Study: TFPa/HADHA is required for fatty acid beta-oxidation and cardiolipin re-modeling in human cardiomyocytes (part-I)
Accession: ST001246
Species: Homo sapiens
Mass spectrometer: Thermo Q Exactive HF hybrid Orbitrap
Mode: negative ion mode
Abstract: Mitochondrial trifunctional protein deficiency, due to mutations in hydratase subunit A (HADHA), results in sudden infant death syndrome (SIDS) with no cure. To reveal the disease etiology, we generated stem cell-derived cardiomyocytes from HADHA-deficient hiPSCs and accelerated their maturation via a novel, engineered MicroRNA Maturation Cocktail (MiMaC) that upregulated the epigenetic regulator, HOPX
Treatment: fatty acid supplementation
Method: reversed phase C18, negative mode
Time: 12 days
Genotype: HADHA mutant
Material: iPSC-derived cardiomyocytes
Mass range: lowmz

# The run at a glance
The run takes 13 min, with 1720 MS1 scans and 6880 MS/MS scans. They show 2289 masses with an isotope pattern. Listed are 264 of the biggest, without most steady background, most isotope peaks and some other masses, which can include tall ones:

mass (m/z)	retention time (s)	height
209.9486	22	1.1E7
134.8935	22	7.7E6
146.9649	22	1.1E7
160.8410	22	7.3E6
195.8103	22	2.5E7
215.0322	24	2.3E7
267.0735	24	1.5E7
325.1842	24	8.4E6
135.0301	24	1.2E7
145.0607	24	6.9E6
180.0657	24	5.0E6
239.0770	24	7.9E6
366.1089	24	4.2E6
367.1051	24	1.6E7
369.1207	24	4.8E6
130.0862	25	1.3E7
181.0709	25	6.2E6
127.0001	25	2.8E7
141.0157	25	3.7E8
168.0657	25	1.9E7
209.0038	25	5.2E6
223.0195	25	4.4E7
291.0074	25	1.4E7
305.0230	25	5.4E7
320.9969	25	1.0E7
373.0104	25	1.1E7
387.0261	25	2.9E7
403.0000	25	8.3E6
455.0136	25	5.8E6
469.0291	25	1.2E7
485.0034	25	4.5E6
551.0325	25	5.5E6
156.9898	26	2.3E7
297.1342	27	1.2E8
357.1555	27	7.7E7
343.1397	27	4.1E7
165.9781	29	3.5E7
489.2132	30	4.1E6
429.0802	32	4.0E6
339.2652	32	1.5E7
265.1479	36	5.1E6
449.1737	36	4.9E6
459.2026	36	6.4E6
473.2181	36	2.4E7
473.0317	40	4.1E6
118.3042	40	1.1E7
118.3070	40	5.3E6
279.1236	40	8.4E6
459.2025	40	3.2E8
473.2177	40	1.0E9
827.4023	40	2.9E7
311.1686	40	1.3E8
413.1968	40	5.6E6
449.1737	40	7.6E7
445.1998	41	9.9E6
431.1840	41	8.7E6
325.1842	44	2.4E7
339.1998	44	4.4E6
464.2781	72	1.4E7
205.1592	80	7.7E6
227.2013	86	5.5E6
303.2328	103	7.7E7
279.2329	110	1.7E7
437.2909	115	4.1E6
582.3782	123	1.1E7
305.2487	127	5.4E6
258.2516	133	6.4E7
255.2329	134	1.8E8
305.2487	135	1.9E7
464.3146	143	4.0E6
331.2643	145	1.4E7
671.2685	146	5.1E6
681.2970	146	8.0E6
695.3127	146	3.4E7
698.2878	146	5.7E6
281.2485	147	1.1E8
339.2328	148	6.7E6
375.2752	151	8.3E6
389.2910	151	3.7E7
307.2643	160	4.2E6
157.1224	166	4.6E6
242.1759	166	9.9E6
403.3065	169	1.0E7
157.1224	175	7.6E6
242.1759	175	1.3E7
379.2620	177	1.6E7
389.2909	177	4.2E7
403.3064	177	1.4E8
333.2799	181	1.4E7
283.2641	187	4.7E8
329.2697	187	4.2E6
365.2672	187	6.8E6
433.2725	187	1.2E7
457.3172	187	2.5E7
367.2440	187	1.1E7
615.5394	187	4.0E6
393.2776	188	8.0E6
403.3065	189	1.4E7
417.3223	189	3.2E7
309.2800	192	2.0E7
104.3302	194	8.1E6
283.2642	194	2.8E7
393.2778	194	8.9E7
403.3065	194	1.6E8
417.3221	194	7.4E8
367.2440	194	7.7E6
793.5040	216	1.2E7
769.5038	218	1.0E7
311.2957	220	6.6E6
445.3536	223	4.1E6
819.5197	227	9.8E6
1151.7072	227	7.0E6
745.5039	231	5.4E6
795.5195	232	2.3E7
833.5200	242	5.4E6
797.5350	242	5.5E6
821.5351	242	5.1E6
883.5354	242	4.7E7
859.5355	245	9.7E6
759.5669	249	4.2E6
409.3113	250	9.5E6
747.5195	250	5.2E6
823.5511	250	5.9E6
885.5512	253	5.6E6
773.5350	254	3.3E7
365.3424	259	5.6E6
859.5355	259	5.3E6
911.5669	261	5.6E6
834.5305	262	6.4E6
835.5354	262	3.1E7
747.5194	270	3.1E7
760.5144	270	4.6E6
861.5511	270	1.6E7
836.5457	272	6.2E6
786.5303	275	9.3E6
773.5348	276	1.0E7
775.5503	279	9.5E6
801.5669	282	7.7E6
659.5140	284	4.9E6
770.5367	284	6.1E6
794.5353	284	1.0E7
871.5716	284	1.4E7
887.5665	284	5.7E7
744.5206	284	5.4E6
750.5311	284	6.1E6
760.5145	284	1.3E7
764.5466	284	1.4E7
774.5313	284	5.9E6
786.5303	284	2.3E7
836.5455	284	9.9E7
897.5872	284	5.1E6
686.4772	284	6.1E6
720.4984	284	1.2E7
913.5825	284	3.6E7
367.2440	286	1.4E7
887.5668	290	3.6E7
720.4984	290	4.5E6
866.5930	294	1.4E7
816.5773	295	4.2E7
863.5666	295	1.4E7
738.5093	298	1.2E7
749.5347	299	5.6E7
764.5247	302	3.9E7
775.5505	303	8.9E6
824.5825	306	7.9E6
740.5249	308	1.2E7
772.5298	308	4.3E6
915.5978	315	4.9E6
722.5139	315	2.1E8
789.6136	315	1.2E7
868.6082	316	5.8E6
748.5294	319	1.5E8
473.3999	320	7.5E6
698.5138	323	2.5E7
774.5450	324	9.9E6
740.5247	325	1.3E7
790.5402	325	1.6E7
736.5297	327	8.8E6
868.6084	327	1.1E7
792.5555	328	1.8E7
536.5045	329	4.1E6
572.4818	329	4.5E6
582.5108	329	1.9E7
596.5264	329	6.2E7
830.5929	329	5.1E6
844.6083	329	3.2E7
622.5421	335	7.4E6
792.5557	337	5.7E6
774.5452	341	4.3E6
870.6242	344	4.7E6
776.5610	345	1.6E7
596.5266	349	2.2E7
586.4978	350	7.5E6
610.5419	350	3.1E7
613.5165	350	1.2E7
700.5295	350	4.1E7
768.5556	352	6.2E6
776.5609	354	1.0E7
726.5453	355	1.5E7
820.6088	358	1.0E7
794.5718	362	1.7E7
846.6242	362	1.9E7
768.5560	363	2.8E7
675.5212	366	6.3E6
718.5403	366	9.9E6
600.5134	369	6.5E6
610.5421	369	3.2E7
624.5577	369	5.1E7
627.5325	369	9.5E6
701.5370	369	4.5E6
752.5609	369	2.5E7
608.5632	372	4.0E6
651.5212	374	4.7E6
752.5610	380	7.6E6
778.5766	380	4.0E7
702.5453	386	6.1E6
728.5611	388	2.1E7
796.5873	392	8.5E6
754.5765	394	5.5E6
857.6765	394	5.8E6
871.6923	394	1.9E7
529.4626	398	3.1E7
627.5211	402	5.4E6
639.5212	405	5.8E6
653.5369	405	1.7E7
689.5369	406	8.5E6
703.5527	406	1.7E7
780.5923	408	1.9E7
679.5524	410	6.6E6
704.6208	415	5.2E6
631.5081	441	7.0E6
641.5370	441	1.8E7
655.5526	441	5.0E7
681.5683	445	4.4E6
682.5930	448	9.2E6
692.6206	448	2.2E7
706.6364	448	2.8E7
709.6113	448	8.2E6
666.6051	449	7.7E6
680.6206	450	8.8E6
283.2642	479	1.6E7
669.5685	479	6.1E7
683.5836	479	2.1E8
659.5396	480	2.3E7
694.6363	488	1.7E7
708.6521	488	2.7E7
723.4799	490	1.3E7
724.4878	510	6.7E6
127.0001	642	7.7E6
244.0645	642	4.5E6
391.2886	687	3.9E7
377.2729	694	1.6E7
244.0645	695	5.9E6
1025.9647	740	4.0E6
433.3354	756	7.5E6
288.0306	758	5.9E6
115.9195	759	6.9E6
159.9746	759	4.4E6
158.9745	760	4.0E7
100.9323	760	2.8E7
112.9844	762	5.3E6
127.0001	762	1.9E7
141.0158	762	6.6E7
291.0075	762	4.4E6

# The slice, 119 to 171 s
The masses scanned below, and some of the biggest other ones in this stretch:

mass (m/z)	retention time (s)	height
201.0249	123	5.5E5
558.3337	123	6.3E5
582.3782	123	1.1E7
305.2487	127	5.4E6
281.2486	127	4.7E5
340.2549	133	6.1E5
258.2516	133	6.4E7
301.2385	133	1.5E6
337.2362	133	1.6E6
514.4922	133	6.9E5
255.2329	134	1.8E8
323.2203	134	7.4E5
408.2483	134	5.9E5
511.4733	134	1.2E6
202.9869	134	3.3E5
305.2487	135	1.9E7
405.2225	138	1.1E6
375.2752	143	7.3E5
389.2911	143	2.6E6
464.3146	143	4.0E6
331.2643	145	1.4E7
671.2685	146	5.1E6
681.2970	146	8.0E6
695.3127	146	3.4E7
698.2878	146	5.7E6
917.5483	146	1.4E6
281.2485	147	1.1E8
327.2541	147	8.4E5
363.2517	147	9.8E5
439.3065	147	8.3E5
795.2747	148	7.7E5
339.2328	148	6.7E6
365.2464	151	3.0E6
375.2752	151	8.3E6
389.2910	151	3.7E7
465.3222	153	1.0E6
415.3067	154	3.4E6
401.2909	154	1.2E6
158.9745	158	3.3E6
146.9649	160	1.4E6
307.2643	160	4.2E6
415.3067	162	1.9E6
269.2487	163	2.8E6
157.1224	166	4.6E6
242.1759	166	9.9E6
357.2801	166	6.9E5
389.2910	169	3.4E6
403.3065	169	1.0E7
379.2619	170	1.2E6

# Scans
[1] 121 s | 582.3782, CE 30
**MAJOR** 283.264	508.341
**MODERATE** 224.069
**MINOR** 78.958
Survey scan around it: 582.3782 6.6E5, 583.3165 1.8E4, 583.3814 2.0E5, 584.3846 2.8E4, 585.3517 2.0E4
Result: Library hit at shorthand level: LPC 18:0 | C26H54NO7P | [M+CH3COO]-. Branching and the place of the chain on the backbone are not determined.
Peak formulas, by exact mass: 224.069 C7H15NO5P- | 283.264 C18H35O2- | 508.341 C25H51NO7P- (loss of C3H6O2)

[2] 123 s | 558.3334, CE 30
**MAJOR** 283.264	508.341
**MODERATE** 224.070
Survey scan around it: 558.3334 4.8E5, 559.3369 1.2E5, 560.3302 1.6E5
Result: Comes out with scan 1, and the two masses fit one molecule, C26H54NO7P, as [M+CH3COO]- there and [M+Cl]- here. Probably LPC 18:0, C26H54NO7P, as [M+Cl]-. (p = 0.86).
Peak formulas, by exact mass: 283.264 C18H35O2-

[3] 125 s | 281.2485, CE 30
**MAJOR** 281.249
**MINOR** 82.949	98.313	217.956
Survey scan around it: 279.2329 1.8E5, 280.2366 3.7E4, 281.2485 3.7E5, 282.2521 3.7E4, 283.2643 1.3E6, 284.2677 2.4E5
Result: Ion formula C18H33O2-; adduct and structure open. A better scan would help confirm this.

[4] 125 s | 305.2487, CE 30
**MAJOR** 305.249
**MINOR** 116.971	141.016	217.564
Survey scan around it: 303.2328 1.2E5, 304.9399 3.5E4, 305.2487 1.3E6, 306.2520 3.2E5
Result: Ion formula C20H33O2-; adduct and structure open. A better scan would help confirm this.

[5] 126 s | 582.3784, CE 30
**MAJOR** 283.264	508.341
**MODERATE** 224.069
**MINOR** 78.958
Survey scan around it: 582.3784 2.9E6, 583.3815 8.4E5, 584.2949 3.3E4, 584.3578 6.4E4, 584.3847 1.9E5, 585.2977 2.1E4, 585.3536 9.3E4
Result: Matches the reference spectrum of LPC 18:0: C26H54NO7P, ion [M+CH3COO]-. Branching and the place of the chain on the backbone are not determined.
Peak formulas, by exact mass: 224.069 C7H15NO5P- | 283.264 C18H35O2- | 508.341 C25H51NO7P- (loss of C3H6O2)

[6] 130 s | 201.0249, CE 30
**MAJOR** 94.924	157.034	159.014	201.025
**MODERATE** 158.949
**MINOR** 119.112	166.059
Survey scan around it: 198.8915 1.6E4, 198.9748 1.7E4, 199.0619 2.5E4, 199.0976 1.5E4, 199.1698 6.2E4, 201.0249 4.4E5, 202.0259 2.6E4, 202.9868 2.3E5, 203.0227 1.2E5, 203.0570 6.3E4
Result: Neutral losses: C2H2O to 159.014, CO2 to 157.034.

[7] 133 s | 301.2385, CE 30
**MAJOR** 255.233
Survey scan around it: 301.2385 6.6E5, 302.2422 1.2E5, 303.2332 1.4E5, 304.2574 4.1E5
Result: Ion formula C17H33O4-; adduct and structure open. (p = 0.98). Likely class: Fatty Acyls. A better scan would help confirm this.
Peak formulas, by exact mass: 255.233 C16H31O2- (loss of CH2O2)

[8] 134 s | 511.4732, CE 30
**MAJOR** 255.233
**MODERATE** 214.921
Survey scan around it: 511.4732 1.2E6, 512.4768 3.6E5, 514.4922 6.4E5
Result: Comes out with scan 7, and together they fit one molecule, C16H32O2, as [M+HCOO]- there and [2M-H]- here. So this ion is probably C32H63O4-.
Peak formulas, by exact mass: 255.233 C16H31O2-

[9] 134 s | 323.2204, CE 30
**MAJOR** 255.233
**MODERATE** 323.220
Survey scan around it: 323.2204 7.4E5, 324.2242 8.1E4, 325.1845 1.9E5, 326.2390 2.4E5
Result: Appears at about the same time as scan 7, and together they fit one molecule, C16H32O2, as [M+HCOO]- there and [M-H+HCOONa]- here. That would make the ion C17H32NaO4-.
Peak formulas, by exact mass: 255.233 C16H31O2- (loss of CHNaO2) | 323.220 C17H32NaO4- precursor

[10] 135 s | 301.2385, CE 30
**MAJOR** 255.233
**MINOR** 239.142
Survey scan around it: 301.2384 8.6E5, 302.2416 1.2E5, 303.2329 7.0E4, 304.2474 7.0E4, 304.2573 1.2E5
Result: Comes out with scan 9, and the two masses fit one molecule, C17H34O4, as [M+Na-2H]- there and [M-H]- here. So this ion is probably C17H33O4-.
Peak formulas, by exact mass: 255.233 C16H31O2- (loss of CH2O2)

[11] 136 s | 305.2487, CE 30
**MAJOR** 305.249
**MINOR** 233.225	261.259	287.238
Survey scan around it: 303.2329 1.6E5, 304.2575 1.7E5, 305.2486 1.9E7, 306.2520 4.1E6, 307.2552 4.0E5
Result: Likely formula C20H34O2 ([M-H]-, ion C20H33O2-). (p = 0.99). Likely class: Fatty Acyls.
Peak formulas, by exact mass: 261.259 C19H33- (loss of CO2) | 287.238 C20H31O- (loss of H2O) | 305.249 C20H33O2- precursor

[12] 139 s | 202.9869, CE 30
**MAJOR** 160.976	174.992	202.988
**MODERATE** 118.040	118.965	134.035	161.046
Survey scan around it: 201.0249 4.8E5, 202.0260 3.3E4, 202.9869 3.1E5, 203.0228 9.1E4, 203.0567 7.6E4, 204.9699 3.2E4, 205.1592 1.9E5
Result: Neutral losses: CO to 174.992, C2H2O to 160.976. Ranked ion formulas (unconfirmed): C6H4ClN2O4- 0.13.

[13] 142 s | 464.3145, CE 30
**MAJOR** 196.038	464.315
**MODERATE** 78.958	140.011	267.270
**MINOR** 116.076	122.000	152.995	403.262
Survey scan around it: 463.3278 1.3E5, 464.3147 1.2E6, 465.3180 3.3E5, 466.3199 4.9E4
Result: Ion formula C23H47NO6P-; adduct and structure open. (p = 1.00). Likely class: Glycerophospholipids.
Peak formulas, by exact mass: 152.995 C3H6O5P- | 196.038 C5H11NO5P- | 267.270 C18H35O- | 403.262 C21H40O5P- (loss of C2H7NO) | 464.315 C23H47NO6P- precursor

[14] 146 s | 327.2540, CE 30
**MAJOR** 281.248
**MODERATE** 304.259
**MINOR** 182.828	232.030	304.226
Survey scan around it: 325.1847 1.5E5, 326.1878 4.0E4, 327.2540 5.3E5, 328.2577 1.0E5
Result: Ion formula C19H35O4-; adduct and structure open. (p = 0.92).
Peak formulas, by exact mass: 281.248 C18H33O2- (loss of CH2O2)

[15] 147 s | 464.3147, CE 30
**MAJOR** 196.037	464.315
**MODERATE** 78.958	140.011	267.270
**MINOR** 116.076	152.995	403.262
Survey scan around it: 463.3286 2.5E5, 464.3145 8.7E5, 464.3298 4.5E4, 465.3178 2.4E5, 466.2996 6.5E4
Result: Ion formula C23H47NO6P-; adduct and structure open. (p = 1.00). Likely class: Glycerophospholipids.
Peak formulas, by exact mass: 140.011 C2H7NO4P- | 196.037 C5H11NO5P- | 267.270 C18H35O- | 403.262 C21H40O5P- (loss of C2H7NO) | 464.315 C23H47NO6P- precursor

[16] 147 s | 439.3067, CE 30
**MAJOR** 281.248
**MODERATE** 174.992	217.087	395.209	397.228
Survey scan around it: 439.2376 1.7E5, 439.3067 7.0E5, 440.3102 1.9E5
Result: Ion formula C25H43O6-; adduct and structure open. A better scan would help confirm this. (p = 0.92).
Peak formulas, by exact mass: 217.087 C13H13O3- | 281.248 C18H33O2-

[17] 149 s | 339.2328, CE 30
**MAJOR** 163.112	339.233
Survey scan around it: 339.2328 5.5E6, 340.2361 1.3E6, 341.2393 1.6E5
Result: [M-H]- of C23H32O2; a weak lead is 2,2`-Methylenebis(6-tert-butyl-p-cresol), Cc1cc(Cc2cc(C)cc(C(C)(C)C)c2O)c(O)c(C(C)(C)C)c1 or something close to it. (p = 0.54). Likely class: Benzene and substituted derivatives. A better scan would help confirm this.
Peak formulas, by exact mass: 163.112 C11H15O- | 339.233 C23H31O2- precursor
Structure candidates for C23H32O2 [M-H]-, most likely first: 2,2`-Methylenebis(6-tert-butyl-p-cresol), Cc1cc(Cc2cc(C)cc(C(C)(C)C)c2O)c(O)c(C(C)(C)C)c1: 0.37 | not listed: 0.63

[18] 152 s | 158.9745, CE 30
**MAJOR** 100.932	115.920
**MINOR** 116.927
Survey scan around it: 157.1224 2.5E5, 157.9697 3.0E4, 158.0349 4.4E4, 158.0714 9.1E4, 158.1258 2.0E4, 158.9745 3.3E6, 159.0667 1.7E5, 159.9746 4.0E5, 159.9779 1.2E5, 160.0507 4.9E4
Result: Likely inorganic or metal-containing ion. (p = 0.80)

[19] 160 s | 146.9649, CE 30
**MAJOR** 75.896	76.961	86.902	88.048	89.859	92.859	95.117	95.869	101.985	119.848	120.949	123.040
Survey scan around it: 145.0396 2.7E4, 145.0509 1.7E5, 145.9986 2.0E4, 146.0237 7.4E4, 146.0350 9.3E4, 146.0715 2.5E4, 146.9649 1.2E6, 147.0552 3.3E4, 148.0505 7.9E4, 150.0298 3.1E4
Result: Likely inorganic or metal-containing ion. (p = 0.65)

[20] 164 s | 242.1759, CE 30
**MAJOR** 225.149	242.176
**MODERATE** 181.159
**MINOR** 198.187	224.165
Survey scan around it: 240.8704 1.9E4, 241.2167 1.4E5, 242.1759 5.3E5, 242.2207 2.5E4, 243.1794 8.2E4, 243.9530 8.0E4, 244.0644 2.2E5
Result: Likely formula C13H25NO3 ([M-H]-, ion C13H24NO3-). (p = 1.00).
Peak formulas, by exact mass: 181.159 C12H21O- (loss of CH3NO2) | 224.165 C13H22NO2- (loss of H2O) | 225.149 C13H21O3- (loss of NH3) | 242.176 C13H24NO3- precursor
Structure candidates for C13H25NO3 [M-H]-, most likely first: 13-amino-13-oxotridecanoic acid, NC(=O)CCCCCCCCCCCC(=O)O (in silico): 0.17 | not listed: 0.83

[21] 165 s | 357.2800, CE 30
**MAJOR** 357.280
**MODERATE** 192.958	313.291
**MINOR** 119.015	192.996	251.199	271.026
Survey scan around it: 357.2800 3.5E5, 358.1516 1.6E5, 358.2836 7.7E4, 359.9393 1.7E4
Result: Best ion formula, uncertain: C24H37O2-. A better scan would help confirm this.

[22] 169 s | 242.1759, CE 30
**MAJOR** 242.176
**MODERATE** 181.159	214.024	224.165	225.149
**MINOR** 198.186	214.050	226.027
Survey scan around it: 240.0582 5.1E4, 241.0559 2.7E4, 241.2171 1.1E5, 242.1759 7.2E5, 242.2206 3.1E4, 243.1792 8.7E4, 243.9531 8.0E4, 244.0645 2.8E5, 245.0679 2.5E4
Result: Likely formula C13H25NO3 ([M-H]-, ion C13H24NO3-). (p = 0.99). Likely class: Fatty Acyls.
Peak formulas, by exact mass: 181.159 C12H21O- (loss of CH3NO2) | 198.186 C12H24NO- (loss of CO2) | 224.165 C13H22NO2- (loss of H2O) | 225.149 C13H21O3- (loss of NH3) | 242.176 C13H24NO3- precursor
Structure candidates for C13H25NO3 [M-H]-, most likely first: 13-amino-13-oxotridecanoic acid, NC(=O)CCCCCCCCCCCC(=O)O (in silico): 0.17 | not listed: 0.83

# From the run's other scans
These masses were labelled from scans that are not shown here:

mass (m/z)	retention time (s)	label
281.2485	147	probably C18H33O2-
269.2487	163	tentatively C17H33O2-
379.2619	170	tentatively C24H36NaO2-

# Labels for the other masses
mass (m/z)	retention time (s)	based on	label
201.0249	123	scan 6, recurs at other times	unknown (perhaps background, or a peak's tail)
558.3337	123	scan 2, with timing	probably [M+Cl]- of the molecule that gives 582.3782 (putatively LPC 18:0)
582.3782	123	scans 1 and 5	putatively LPC 18:0, C26H54NO7P [M+CH3COO]-
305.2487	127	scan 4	probably C20H33O2-
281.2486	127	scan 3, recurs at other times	probably C18H33O2- (perhaps background, or a peak's tail)
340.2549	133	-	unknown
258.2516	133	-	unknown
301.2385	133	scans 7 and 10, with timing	probably [M-H]- of the molecule that gives 323.2203 (C17H34O4)
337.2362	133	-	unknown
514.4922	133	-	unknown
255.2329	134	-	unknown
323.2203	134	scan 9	probably C17H34O4 [M+Na-2H]-
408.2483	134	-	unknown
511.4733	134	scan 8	tentatively C32H63O4-
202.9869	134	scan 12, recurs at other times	unknown (perhaps background, or a peak's tail)
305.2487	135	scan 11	probably C20H34O2 [M-H]-
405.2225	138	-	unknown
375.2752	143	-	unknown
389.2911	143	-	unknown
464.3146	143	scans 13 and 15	C23H47NO6P-
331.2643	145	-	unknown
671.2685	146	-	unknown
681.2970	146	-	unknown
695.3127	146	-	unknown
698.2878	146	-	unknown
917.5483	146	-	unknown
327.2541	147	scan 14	C19H35O4-
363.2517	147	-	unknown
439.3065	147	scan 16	probably C25H43O6-
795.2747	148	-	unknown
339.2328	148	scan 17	tentatively 2,2`-Methylenebis(6-tert-butyl-p-cresol) or an isomer, C23H32O2 [M-H]-, usually a lab contaminant
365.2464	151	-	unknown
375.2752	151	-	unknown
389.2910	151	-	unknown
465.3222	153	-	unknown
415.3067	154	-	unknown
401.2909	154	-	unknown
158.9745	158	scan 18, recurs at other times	probably an inorganic or metal-containing ion (perhaps background, or a peak's tail)
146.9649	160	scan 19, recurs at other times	probably an inorganic or metal-containing ion (perhaps background, or a peak's tail)
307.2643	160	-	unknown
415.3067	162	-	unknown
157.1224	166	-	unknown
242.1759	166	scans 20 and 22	probably C13H25NO3 [M-H]-
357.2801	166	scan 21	tentatively C24H37O2-
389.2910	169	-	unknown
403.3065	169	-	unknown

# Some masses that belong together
- At 123 s, 2 masses probably come from one molecule, putatively LPC 18:0 (C26H54NO7P): 582.3782 [M+CH3COO]- and 558.3337 [M+Cl]-.
- At 134 s, 2 masses probably come from one molecule, C17H34O4: 323.2203 [M+Na-2H]- and 301.2385 [M-H]-.